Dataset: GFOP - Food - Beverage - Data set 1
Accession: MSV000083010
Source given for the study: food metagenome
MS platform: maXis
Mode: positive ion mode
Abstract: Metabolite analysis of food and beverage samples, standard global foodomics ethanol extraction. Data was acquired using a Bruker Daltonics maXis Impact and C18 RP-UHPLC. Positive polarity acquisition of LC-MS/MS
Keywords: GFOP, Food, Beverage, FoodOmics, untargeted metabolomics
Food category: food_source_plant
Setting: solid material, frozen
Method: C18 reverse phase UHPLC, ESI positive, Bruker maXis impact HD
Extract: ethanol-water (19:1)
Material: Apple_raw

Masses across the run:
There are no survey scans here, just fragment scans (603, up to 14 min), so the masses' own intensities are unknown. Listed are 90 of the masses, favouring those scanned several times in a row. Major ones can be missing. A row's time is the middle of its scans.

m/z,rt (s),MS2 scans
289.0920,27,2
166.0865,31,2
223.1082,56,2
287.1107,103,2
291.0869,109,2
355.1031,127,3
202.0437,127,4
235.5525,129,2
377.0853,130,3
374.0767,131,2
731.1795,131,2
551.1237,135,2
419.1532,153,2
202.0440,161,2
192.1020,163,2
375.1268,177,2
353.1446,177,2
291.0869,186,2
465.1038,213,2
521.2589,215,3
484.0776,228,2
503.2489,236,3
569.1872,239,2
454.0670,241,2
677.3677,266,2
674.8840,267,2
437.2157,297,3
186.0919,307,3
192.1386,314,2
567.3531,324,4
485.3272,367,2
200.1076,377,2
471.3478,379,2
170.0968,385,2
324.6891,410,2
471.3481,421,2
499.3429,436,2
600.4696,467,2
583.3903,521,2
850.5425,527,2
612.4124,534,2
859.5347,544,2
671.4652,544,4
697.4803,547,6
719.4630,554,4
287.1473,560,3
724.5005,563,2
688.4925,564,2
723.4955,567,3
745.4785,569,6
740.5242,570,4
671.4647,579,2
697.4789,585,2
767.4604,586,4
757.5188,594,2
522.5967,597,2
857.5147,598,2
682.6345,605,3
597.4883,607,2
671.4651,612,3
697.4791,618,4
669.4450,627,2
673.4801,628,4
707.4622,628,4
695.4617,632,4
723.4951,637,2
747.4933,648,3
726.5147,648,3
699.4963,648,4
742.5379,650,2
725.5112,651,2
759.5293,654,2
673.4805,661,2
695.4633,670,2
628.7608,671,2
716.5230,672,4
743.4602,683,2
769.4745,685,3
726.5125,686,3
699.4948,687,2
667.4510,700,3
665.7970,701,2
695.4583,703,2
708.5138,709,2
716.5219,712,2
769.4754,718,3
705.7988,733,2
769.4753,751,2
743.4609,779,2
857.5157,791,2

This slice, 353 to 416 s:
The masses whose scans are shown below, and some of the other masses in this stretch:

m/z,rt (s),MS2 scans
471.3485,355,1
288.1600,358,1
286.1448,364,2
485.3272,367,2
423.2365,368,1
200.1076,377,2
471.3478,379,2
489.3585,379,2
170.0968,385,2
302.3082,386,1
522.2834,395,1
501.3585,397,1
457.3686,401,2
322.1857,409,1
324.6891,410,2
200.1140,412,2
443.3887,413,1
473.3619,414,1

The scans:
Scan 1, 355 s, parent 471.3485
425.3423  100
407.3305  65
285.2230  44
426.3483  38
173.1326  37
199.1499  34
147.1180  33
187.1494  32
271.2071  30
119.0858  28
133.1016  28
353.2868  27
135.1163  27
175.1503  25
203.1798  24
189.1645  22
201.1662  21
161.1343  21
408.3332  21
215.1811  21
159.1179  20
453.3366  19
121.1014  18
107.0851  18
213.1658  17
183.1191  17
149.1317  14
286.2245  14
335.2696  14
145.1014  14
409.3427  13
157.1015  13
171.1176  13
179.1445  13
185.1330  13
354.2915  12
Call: Composition C30H47O4+; not identified further. (p = 1.00).
Peak formulas, by exact mass: m/z 107.0851 C8H11+ | m/z 119.0858 C9H11+ | m/z 121.1014 C9H13+ | m/z 133.1016 C10H13+ | m/z 135.1163 C10H15+ | m/z 145.1014 C11H13+ | m/z 157.1015 C12H13+ | m/z 159.1179 C12H15+ | m/z 171.1176 C13H15+ | m/z 173.1326 C13H17+ | m/z 185.1330 C14H17+ | m/z 189.1645 C14H21+ | m/z 203.1798 C15H23+ | m/z 407.3305 C29H43O+ (loss of CH2O2 + H2O) | m/z 425.3423 C29H45O2+ (loss of CH2O2) | m/z 453.3366 C30H45O3+ (loss of H2O)

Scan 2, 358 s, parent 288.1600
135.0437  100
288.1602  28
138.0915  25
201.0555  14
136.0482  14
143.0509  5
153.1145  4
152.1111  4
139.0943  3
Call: Putatively Piperanine (C17H21NO3, [M+H]+): O=C(C=CCCc1ccc2c(c1)OCO2)N1CCCCC1.
Peak formulas, by exact mass: m/z 135.0437 C8H7O2+ methylenedioxybenzyl or methoxybenzoyl | m/z 138.0915 C8H12NO+ (*C=CC(=O)N1CCCCC1) | m/z 288.1602 C17H22NO3+ (precursor)

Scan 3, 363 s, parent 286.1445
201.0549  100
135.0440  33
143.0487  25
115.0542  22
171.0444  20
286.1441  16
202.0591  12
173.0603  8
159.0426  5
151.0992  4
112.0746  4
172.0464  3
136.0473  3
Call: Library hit: Piperine; C17H19NO3; [M+H]+; O=C(C=CC=Cc1ccc2c(c1)OCO2)N1CCCCC1. Isomers are not excluded.
Peak formulas, by exact mass: m/z 115.0542 C9H7+ | m/z 135.0440 C8H7O2+ | m/z 143.0487 C10H7O+ | m/z 171.0444 C11H7O2+ | m/z 173.0603 C11H9O2+ (*C=CC=Cc1ccc2c(c1)OCO2) | m/z 201.0549 C12H9O3+ (*C(=O)C=CC=Cc1ccc2c(c1)OCO2) | m/z 286.1441 C17H20NO3+ (precursor)

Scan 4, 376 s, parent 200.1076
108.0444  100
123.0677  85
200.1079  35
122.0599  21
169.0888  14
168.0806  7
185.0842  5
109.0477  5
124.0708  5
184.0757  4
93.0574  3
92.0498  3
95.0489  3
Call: Tentatively 4-methoxy-N-phenylaniline, COc1ccc(Nc2ccccc2)cc1 (C13H13NO, [M+H]+). (p = 0.67).
Peak formulas, by exact mass: m/z 108.0444 C6H6NO+ (loss of C7H8) | m/z 122.0599 C7H8NO+ (loss of C6H6) | m/z 123.0677 C7H9NO+• | m/z 168.0806 C12H10N+ (loss of CH4O) | m/z 169.0888 C12H11N+• | m/z 184.0757 C12H10NO+ (loss of CH4) | m/z 200.1079 C13H14NO+ (precursor)
Candidates for C13H13NO [M+H]+, with the chance of each: 4-methoxy-N-phenylaniline, COc1ccc(Nc2ccccc2)cc1 0.67 | none of these 0.33

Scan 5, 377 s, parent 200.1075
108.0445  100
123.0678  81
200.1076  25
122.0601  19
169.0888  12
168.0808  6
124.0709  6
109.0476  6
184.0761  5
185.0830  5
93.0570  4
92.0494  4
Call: Tentatively 4-methoxy-N-phenylaniline, COc1ccc(Nc2ccccc2)cc1 (C13H13NO, [M+H]+). (p = 0.67). Likely class: Phenol ethers.
Peak formulas, by exact mass: m/z 108.0445 C6H6NO+ (loss of C7H8) | m/z 122.0601 C7H8NO+ (loss of C6H6) | m/z 123.0678 C7H9NO+• | m/z 168.0808 C12H10N+ (loss of CH4O) | m/z 169.0888 C12H11N+• | m/z 184.0761 C12H10NO+ (loss of CH4) | m/z 200.1076 C13H14NO+ (precursor)
Candidates for C13H13NO [M+H]+, with the chance of each: 4-methoxy-N-phenylaniline, COc1ccc(Nc2ccccc2)cc1 0.67 | none of these 0.33

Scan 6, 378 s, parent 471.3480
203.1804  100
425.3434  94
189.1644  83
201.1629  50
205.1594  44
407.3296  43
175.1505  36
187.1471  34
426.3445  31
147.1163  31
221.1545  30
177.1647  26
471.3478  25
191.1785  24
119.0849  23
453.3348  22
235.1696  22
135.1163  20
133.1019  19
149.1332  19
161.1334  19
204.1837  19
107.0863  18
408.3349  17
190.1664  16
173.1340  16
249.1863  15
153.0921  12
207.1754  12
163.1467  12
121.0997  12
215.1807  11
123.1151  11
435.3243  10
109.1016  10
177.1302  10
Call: Ion C30H47O4+, likely [M+H]+ of C30H46O4; structure open. (p = 0.78).
Peak formulas, by exact mass: m/z 107.0863 C8H11+ | m/z 109.1016 C8H13+ | m/z 119.0849 C9H11+ | m/z 133.1019 C10H13+ | m/z 135.1163 C10H15+ | m/z 147.1163 C11H15+ | m/z 149.1332 C11H17+ | m/z 153.0921 C9H13O2+ | m/z 161.1334 C12H17+ | m/z 177.1647 C13H21+ | m/z 189.1644 C14H21+ | m/z 203.1804 C15H23+ | m/z 205.1594 C14H21O+ | m/z 207.1754 C14H23O+ | m/z 215.1807 C16H23+ | m/z 221.1545 C14H21O2+ | m/z 235.1696 C15H23O2+ | m/z 471.3478 C30H47O4+ (precursor)
Candidates, with the chance of each: CC1(C)CCC2(C(=O)O)CCC3(C)C(=CCC4C5(C)CCC(=O)C(C)(CO)C5CCC43C)C2C1 as [M+H]+ 0.06 | C=C(C)C1CCC2(C(=O)O)CCC3(C)C(CCC4C5(C)CCC(=O)C(C)(C)C5C(O)CC43C)C12 as [M+H]+ 0.06 | Asiatic Acid, CC1CCC2(C(=O)O)CCC3(C)C(=CCC4C5(C)CC(O)C(O)C(C)(CO)C5CCC43C)C2C1C as [M+H-H2O]+ 0.03 | none of these 0.85

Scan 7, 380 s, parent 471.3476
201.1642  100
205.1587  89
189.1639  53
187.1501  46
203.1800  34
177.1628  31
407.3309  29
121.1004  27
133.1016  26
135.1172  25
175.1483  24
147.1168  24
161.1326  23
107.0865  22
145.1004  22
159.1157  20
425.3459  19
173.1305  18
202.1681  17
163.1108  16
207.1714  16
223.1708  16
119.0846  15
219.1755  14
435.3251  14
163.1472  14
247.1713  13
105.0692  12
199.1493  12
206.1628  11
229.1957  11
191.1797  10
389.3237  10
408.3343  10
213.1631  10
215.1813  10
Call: Composition C30H47O4+; not identified further. (p = 1.00).
Peak formulas, by exact mass: m/z 105.0692 C8H9+ | m/z 107.0865 C8H11+ | m/z 121.1004 C9H13+ | m/z 133.1016 C10H13+ | m/z 135.1172 C10H15+ | m/z 145.1004 C11H13+ | m/z 147.1168 C11H15+ | m/z 161.1326 C12H17+ | m/z 175.1483 C13H19+ | m/z 189.1639 C14H21+ | m/z 191.1797 C14H23+ | m/z 199.1493 C15H19+ | m/z 201.1642 C15H21+ | m/z 203.1800 C15H23+ | m/z 205.1587 C14H21O+ | m/z 213.1631 C16H21+ | m/z 219.1755 C15H23O+ | m/z 229.1957 C17H25+ | m/z 407.3309 C29H43O+ (loss of CH2O2 + H2O) | m/z 435.3251 C30H43O2+ (loss of 2 H2O)

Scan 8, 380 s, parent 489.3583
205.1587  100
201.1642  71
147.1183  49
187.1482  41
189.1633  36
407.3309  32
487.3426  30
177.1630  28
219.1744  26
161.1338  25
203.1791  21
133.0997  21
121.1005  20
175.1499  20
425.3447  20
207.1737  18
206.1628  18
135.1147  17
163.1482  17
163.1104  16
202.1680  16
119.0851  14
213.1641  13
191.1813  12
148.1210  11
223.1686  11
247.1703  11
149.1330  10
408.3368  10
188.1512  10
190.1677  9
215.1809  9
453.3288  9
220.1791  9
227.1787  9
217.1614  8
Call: [M+H]+ of C30H48O5: euscaphic acid, CC1CCC2(C(=O)O)CCC3(C)C(=CCC4C5(C)CC(O)C(O)C(C)(C)C5CCC43C)C2C1(C)O, or an isomer much like it. (p = 0.92).
Peak formulas, by exact mass: m/z 119.0851 C9H11+ | m/z 121.1005 C9H13+ | m/z 149.1330 C11H17+ | m/z 163.1482 C12H19+ | m/z 177.1630 C13H21+ | m/z 187.1482 C14H19+ | m/z 189.1633 C14H21+ | m/z 201.1642 C15H21+ | m/z 203.1791 C15H23+ | m/z 205.1587 C14H21O+ | m/z 207.1737 C14H23O+ | m/z 213.1641 C16H21+ | m/z 219.1744 C15H23O+ | m/z 223.1686 C14H23O2+ | m/z 227.1787 C17H23+ | m/z 247.1703 C16H23O2+ | m/z 407.3309 C29H43O+
Candidates for C30H48O5 [M+H]+, with the chance of each: euscaphic acid, CC1CCC2(C(=O)O)CCC3(C)C(=CCC4C5(C)CC(O)C(O)C(C)(C)C5CCC43C)C2C1(C)O 0.31 | arjunic acid, CC1(C)CCC2(C(=O)O)CCC3(C)C(=CCC4C5(C)CC(O)C(O)C(C)(C)C5CCC43C)C2C1O 0.07 | CC(C(=O)O)C1(O)CCC2C3=CCC4C5(C)CC(O)C(O)C(C)(C)C5CCC4(C)C3(C)CCC21C 0.04 | CC1(C)CCC2(C(=O)O)CCC3(C)C(=CCC4C5(C)CC(O)C(O)C(C)(C)C5CCC43C)C2(O)C1 0.04 | none of these 0.54

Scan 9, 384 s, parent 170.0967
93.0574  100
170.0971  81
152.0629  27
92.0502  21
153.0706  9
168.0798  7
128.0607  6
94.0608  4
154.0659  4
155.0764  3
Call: Composition C12H12N+; not identified further. (p = 1.00). Likely class: Benzene and substituted derivatives.
Peak formulas, by exact mass: m/z 92.0502 C6H6N+ (loss of C6H6) | m/z 93.0574 C6H7N+• | m/z 152.0629 C12H8+• | m/z 153.0706 C12H9+ (loss of NH3) | m/z 170.0971 C12H12N+ (precursor)

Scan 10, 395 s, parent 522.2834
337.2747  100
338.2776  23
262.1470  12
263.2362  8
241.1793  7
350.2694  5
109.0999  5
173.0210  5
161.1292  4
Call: Composition C24H45NO9P+; not identified further. (p = 0.99). Likely class: Glycerophospholipids.
Peak formulas, by exact mass: m/z 173.0210 C3H10O6P+ | m/z 241.1793 C14H25O3+ | m/z 337.2747 C21H37O3+ | m/z 350.2694 C21H36NO3+

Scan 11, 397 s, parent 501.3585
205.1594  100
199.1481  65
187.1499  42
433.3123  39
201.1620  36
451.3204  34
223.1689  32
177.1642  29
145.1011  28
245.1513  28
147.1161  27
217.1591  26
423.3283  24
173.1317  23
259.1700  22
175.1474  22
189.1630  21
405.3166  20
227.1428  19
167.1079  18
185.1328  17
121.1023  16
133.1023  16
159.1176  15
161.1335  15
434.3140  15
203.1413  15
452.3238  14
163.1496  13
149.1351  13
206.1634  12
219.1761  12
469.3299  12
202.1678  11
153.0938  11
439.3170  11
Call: Ion C31H49O5+, likely [M+H]+ of C31H48O5; structure open. (p = 0.82).
Peak formulas, by exact mass: m/z 133.1023 C10H13+ | m/z 145.1011 C11H13+ | m/z 147.1161 C11H15+ | m/z 159.1176 C12H15+ | m/z 161.1335 C12H17+ | m/z 175.1474 C13H19+ | m/z 177.1642 C13H21+ | m/z 185.1328 C14H17+ | m/z 189.1630 C14H21+ | m/z 199.1481 C15H19+ | m/z 205.1594 C14H21O+ | m/z 217.1591 C15H21O+ | m/z 223.1689 C14H23O2+ | m/z 227.1428 C16H19O+ | m/z 259.1700 C17H23O2+ | m/z 405.3166 C29H41O+ | m/z 451.3204 C30H43O3+

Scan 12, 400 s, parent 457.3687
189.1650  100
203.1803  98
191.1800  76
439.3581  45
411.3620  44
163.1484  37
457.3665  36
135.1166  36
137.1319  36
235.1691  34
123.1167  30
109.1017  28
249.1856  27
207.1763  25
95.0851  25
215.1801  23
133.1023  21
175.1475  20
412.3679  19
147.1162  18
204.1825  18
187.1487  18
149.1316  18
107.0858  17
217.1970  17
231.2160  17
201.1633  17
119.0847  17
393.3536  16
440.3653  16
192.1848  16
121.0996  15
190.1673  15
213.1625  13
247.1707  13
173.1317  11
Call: Tentatively Oleanolic acid, CC1(C)CCC2(C(=O)O)CCC3(C)C(=CCC4C5(C)CCC(O)C(C)(C)C5CCC43C)C2C1 or a related isomer (C30H48O3, [M+H]+). (p = 0.66).
Peak formulas, by exact mass: m/z 95.0851 C7H11+ | m/z 107.0858 C8H11+ | m/z 109.1017 C8H13+ | m/z 119.0847 C9H11+ | m/z 123.1167 C9H15+ | m/z 133.1023 C10H13+ | m/z 135.1166 C10H15+ | m/z 137.1319 C10H17+ | m/z 147.1162 C11H15+ | m/z 163.1484 C12H19+ | m/z 175.1475 C13H19+ | m/z 187.1487 C14H19+ | m/z 189.1650 C14H21+ | m/z 191.1800 C14H23+ | m/z 201.1633 C15H21+ | m/z 203.1803 C15H23+ | m/z 215.1801 C16H23+ | m/z 235.1691 C15H23O2+ | m/z 249.1856 C16H25O2+ | m/z 411.3620 C29H47O+ (loss of CH2O2) | m/z 439.3581 C30H47O2+ (loss of H2O) | m/z 440.3653 C30H48O2+• | m/z 457.3665 C30H49O3+ (precursor)
Candidates for C30H48O3 [M+H]+, with the chance of each: Oleanolic acid, CC1(C)CCC2(C(=O)O)CCC3(C)C(=CCC4C5(C)CCC(O)C(C)(C)C5CCC43C)C2C1 0.20 | Ursolic acid, CC1CCC2(C(=O)O)CCC3(C)C(=CCC4C5(C)CCC(O)C(C)(C)C5CCC43C)C2C1C 0.12 | Katonic acid, CC1(C(=O)O)CCC2(C)CCC3(C)C(=CCC4C5(C)CCC(O)C(C)(C)C5CCC43C)C2C1 0.07 | Ursolic acid (Malol), CC1CC(C(=O)O)C2CCC3(C)C(=CCC4C5(C)CCC(O)C(C)(C)C5CCC43C)C2C1C 0.05 | Oleanolic Acid (Caryophyllin), CC1(C)CC(C(=O)O)C2CCC3(C)C(=CCC4C5(C)CCC(O)C(C)(C)C5CCC43C)C2C1 0.05 | none of these 0.51

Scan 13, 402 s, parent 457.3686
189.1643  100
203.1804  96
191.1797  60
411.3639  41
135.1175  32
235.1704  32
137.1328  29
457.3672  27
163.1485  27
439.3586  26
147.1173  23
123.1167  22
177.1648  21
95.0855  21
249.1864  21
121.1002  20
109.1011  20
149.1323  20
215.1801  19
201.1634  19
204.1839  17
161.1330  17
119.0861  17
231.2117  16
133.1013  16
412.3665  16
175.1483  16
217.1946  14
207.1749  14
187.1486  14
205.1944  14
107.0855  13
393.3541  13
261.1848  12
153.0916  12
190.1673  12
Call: Tentatively Oleanolic acid, CC1(C)CCC2(C(=O)O)CCC3(C)C(=CCC4C5(C)CCC(O)C(C)(C)C5CCC43C)C2C1 or a related isomer (C30H48O3, [M+H]+). (p = 0.66).
Peak formulas, by exact mass: m/z 95.0855 C7H11+ | m/z 107.0855 C8H11+ | m/z 109.1011 C8H13+ | m/z 119.0861 C9H11+ | m/z 123.1167 C9H15+ | m/z 133.1013 C10H13+ | m/z 135.1175 C10H15+ | m/z 137.1328 C10H17+ | m/z 147.1173 C11H15+ | m/z 149.1323 C11H17+ | m/z 153.0916 C9H13O2+ | m/z 161.1330 C12H17+ | m/z 163.1485 C12H19+ | m/z 175.1483 C13H19+ | m/z 177.1648 C13H21+ | m/z 187.1486 C14H19+ | m/z 189.1643 C14H21+ | m/z 191.1797 C14H23+ | m/z 201.1634 C15H21+ | m/z 203.1804 C15H23+ | m/z 205.1944 C15H25+ | m/z 207.1749 C14H23O+ | m/z 215.1801 C16H23+ | m/z 217.1946 C16H25+ | m/z 231.2117 C17H27+ | m/z 235.1704 C15H23O2+ | m/z 261.1848 C17H25O2+ | m/z 411.3639 C29H47O+ (loss of CH2O2) | m/z 439.3586 C30H47O2+ (loss of H2O) | m/z 457.3672 C30H49O3+ (precursor)
Candidates for C30H48O3 [M+H]+, with the chance of each: Oleanolic acid, CC1(C)CCC2(C(=O)O)CCC3(C)C(=CCC4C5(C)CCC(O)C(C)(C)C5CCC43C)C2C1 0.20 | Ursolic acid, CC1CCC2(C(=O)O)CCC3(C)C(=CCC4C5(C)CCC(O)C(C)(C)C5CCC43C)C2C1C 0.12 | Katonic acid, CC1(C(=O)O)CCC2(C)CCC3(C)C(=CCC4C5(C)CCC(O)C(C)(C)C5CCC43C)C2C1 0.07 | Ursolic acid (Malol), CC1CC(C(=O)O)C2CCC3(C)C(=CCC4C5(C)CCC(O)C(C)(C)C5CCC43C)C2C1C 0.05 | Oleanolic Acid (Caryophyllin), CC1(C)CC(C(=O)O)C2CCC3(C)C(=CCC4C5(C)CCC(O)C(C)(C)C5CCC43C)C2C1 0.05 | none of these 0.51

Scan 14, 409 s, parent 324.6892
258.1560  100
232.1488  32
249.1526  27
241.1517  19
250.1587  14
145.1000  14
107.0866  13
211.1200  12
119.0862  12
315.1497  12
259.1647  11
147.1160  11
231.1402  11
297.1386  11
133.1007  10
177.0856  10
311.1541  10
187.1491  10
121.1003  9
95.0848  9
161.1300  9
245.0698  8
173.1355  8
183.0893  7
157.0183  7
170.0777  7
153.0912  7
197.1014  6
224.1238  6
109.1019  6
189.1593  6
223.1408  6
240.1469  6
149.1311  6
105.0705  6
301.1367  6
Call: By mass alone: 119.0862 C9H11+, 105.0705 C8H9+. No confident formula. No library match.

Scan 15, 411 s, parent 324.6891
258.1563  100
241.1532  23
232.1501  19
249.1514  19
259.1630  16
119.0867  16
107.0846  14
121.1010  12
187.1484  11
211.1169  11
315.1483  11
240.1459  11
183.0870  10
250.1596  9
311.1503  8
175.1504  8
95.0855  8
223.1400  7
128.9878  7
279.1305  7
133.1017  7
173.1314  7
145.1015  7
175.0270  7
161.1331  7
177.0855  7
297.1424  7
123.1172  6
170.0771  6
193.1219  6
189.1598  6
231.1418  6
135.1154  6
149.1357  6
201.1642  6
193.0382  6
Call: By mass alone: 123.1172 C9H15+, 121.1010 C9H13+, 95.0855 C7H11+. No confident formula. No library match.

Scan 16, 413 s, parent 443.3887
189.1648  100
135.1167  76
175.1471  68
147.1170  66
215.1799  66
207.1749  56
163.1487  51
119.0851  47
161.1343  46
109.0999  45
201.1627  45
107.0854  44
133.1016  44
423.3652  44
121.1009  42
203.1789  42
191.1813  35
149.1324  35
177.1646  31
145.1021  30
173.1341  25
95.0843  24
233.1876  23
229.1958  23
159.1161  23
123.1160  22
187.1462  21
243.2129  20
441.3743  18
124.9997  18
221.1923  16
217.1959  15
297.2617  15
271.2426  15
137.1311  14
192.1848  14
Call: Ion C30H51O2+, likely [M+H]+ of C30H50O2; structure open. (p = 0.82).
Peak formulas, by exact mass: m/z 107.0854 C8H11+ | m/z 119.0851 C9H11+ | m/z 121.1009 C9H13+ | m/z 133.1016 C10H13+ | m/z 135.1167 C10H15+ | m/z 145.1021 C11H13+ | m/z 147.1170 C11H15+ | m/z 149.1324 C11H17+ | m/z 159.1161 C12H15+ | m/z 163.1487 C12H19+ | m/z 177.1646 C13H21+ | m/z 189.1648 C14H21+ | m/z 203.1789 C15H23+ | m/z 207.1749 C14H23O+ | m/z 215.1799 C16H23+ | m/z 217.1959 C16H25+ | m/z 229.1958 C17H25+ | m/z 271.2426 C20H31+
Candidates for C30H50O2 [M+H]+, with the chance of each: Allobetulin, CC1(C)CCC23CCC4(C)C(CCC5C6(C)CCC(O)C(C)(C)C6CCC54C)C2C1OC3 0.09 | Uvaol, CC1CCC2(CO)CCC3(C)C(=CCC4C5(C)CCC(O)C(C)(C)C5CCC43C)C2C1C 0.09 | Betulin, C=C(C)C1CCC2(CO)CCC3(C)C(CCC4C5(C)CCC(O)C(C)(C)C5CCC43C)C12 0.08 | 3-epi-glochidiol, C=C(C)C1CCC2(C)CCC3(C)C(CCC4C5(C)C(O)CC(O)C(C)(C)C5CCC43C)C12 0.08 | Sophoradiol, CC1(C)CC(O)C2(C)CCC3(C)C(=CCC4C5(C)CCC(O)C(C)(C)C5CCC43C)C2C1 0.04 | none of these 0.62

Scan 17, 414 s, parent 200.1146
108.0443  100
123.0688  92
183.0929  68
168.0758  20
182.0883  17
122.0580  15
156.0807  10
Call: No confident formula. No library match.

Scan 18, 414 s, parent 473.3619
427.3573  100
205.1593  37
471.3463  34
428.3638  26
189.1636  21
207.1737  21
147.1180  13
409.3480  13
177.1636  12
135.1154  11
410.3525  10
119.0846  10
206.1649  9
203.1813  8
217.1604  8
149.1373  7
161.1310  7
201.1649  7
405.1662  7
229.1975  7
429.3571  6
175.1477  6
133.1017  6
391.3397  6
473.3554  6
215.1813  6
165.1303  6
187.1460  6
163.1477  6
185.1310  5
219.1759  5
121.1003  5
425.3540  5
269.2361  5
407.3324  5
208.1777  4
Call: Ion C30H49O4+, likely [M+H]+ of C30H48O4; structure open. (p = 0.98). Likely class: Prenol lipids.
Peak formulas, by exact mass: m/z 133.1017 C10H13+ | m/z 163.1477 C12H19+ | m/z 175.1477 C13H19+ | m/z 177.1636 C13H21+ | m/z 189.1636 C14H21+ | m/z 201.1649 C15H21+ | m/z 205.1593 C14H21O+ | m/z 207.1737 C14H23O+ | m/z 407.3324 C29H43O+ | m/z 409.3480 C29H45O+ (loss of CH2O2 + H2O) | m/z 427.3573 C29H47O2+ (loss of CH2O2)
Candidates for C30H48O4 [M+H]+, with the chance of each: Hederagenin, CC1(C)CCC2(C(=O)O)CCC3(C)C(=CCC4C5(C)CCC(O)C(C)(CO)C5CCC43C)C2C1 0.07 | Maslinic acid, CC1(C)CCC2(C(=O)O)CCC3(C)C(=CCC4C5(C)CC(O)C(O)C(C)(C)C5CCC43C)C2C1 0.07 | Corosolic acid, CC1CCC2(C(=O)O)CCC3(C)C(=CCC4C5(C)CC(O)C(O)C(C)(C)C5CCC43C)C2C1C 0.05 | 24-hydroxyursolic acid, CC1CCC2(C(=O)O)CCC3(C)C(=CCC4C5(C)CCC(O)C(C)(CO)C5CCC43C)C2C1C 0.03 | none of these 0.78

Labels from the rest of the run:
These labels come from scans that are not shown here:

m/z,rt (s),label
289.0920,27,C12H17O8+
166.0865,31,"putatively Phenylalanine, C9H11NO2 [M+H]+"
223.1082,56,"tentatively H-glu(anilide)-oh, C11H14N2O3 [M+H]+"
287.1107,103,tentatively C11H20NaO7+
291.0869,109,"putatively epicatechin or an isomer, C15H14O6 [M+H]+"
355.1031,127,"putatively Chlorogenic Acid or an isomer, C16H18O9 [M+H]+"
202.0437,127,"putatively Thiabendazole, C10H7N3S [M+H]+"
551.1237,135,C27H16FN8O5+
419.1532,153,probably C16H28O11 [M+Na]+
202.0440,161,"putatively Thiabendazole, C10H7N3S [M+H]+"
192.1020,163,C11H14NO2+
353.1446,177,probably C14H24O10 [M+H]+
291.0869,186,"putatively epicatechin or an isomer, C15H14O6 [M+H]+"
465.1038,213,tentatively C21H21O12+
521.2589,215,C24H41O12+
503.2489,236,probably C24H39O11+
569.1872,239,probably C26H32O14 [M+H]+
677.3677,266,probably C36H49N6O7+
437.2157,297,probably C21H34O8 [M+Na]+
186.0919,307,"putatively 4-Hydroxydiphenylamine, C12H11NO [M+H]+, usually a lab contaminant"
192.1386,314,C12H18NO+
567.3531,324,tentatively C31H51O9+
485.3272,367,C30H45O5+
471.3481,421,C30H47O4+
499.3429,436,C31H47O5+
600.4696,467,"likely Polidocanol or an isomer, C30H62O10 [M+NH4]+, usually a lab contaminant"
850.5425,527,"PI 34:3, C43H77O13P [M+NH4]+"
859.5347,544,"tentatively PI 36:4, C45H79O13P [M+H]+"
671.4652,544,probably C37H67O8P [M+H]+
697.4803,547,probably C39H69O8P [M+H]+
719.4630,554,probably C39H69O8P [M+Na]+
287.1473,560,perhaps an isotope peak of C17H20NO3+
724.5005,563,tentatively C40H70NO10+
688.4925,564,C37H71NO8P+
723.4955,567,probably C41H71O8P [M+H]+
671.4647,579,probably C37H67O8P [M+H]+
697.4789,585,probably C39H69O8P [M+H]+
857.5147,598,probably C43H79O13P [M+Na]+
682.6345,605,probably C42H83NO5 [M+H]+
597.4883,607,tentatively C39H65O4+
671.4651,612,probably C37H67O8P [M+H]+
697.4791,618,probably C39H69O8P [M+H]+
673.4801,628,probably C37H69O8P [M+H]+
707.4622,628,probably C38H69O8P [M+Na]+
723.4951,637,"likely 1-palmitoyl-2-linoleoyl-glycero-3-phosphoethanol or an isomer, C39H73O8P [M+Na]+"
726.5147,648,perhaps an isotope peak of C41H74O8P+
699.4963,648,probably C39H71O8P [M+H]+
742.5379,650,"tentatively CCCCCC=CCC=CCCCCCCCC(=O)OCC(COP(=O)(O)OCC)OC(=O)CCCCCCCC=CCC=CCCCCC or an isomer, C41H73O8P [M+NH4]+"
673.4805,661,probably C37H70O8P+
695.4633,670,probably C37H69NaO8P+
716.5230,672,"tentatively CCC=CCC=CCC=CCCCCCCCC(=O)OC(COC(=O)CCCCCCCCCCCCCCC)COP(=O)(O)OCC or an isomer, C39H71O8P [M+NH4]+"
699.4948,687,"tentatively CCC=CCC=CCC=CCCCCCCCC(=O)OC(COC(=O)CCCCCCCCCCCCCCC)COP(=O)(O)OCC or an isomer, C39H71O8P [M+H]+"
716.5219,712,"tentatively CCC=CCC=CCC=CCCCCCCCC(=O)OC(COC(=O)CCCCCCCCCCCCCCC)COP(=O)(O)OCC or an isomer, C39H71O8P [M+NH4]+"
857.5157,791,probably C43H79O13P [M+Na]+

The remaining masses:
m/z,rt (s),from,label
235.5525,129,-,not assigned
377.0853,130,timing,probably [M+Na]+ of the molecule that gives 355.1031 (putatively Chlorogenic Acid or an isomer)
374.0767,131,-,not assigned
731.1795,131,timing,probably [2M+Na]+ of the molecule that gives 355.1031 (putatively Chlorogenic Acid or an isomer)
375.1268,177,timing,probably [M+Na]+ of the molecule that gives 353.1446 (C14H24O10)
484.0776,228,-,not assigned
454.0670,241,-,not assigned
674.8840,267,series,"probably an ethoxylated polymer, one of a series with steps of C2H4O"
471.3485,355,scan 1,C30H47O4+
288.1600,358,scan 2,"putatively Piperanine, C17H21NO3 [M+H]+"
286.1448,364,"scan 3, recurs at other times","putatively Piperine, C17H19NO3 [M+H]+ (perhaps background, or a peak's tail)"
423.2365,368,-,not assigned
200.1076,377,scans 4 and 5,"tentatively 4-methoxy-N-phenylaniline, C13H13NO [M+H]+, usually a lab contaminant"
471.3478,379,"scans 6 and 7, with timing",probably [M+H-H2O]+ of the molecule that gives 489.3585 (euscaphic acid or an isomer)
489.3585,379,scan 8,"euscaphic acid or an isomer, C30H48O5 [M+H]+"
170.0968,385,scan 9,C12H12N+
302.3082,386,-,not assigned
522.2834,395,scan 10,C24H45NO9P+
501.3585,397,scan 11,probably C31H48O5 [M+H]+
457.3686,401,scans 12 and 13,"tentatively Oleanolic acid or an isomer, C30H48O3 [M+H]+"
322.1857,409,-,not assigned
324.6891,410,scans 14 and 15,not assigned
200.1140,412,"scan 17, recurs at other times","not assigned (perhaps background, or a peak's tail)"
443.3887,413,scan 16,probably C30H50O2 [M+H]+
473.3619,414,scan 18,probably C30H48O4 [M+H]+
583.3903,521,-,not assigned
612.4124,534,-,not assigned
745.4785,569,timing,probably [M+Na]+ of the molecule that gives 723.4955 (C41H71O8P)
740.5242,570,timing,probably [M+NH4]+ of the molecule that gives 723.4955 (C41H71O8P)
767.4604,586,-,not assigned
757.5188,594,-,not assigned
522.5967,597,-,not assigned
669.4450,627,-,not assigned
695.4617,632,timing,probably [M+Na]+ of the molecule that gives 673.4801 (C37H69O8P)
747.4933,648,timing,probably [M+Na]+ of the molecule that gives 742.5379 (C41H73O8P)
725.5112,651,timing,probably [M+H]+ of the molecule that gives 742.5379 (C41H73O8P)
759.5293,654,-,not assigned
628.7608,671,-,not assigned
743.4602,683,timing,probably [M+2Na-H]+ of the molecule that gives 699.4948 (C39H71O8P)
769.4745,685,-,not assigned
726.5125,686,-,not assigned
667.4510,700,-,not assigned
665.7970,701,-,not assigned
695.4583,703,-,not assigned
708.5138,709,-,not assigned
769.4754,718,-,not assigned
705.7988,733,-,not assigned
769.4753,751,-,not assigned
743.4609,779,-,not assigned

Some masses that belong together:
- At 127 s, 3 masses probably come from one molecule, putatively Chlorogenic Acid or an isomer (C16H18O9): 355.1031 [M+H]+, 377.0853 [M+Na]+ and 731.1795 [2M+Na]+.
- At 177 s, 2 masses probably come from one molecule, C14H24O10: 353.1446 [M+H]+ and 375.1268 [M+Na]+.
- At 379 s, 2 masses probably come from one molecule, euscaphic acid or an isomer (C30H48O5): 489.3585 [M+H]+ and 471.3478 [M+H-H2O]+.
- At 567 s, 3 masses probably come from one molecule, C41H71O8P: 723.4955 [M+H]+, 745.4785 [M+Na]+ and 740.5242 [M+NH4]+.
- At 628 s, 2 masses probably come from one molecule, C37H69O8P: 673.4801 [M+H]+ and 695.4617 [M+Na]+.
- At 650 s, 3 masses probably come from one molecule, tentatively CCCCCC=CCC=CCCCCCCCC(=O)OCC(COP(=O)(O)OCC)OC(=O)CCCCCCCC=CCC=CCCCCC or an isomer (C41H73O8P): 742.5379 [M+NH4]+, 725.5112 [M+H]+ and 747.4933 [M+Na]+.
- At 687 s, 2 masses probably come from one molecule, tentatively CCC=CCC=CCC=CCCCCCCCC(=O)OC(COC(=O)CCCCCCCCCCCCCCC)COP(=O)(O)OCC or an isomer (C39H71O8P): 699.4948 [M+H]+ and 743.4602 [M+2Na-H]+.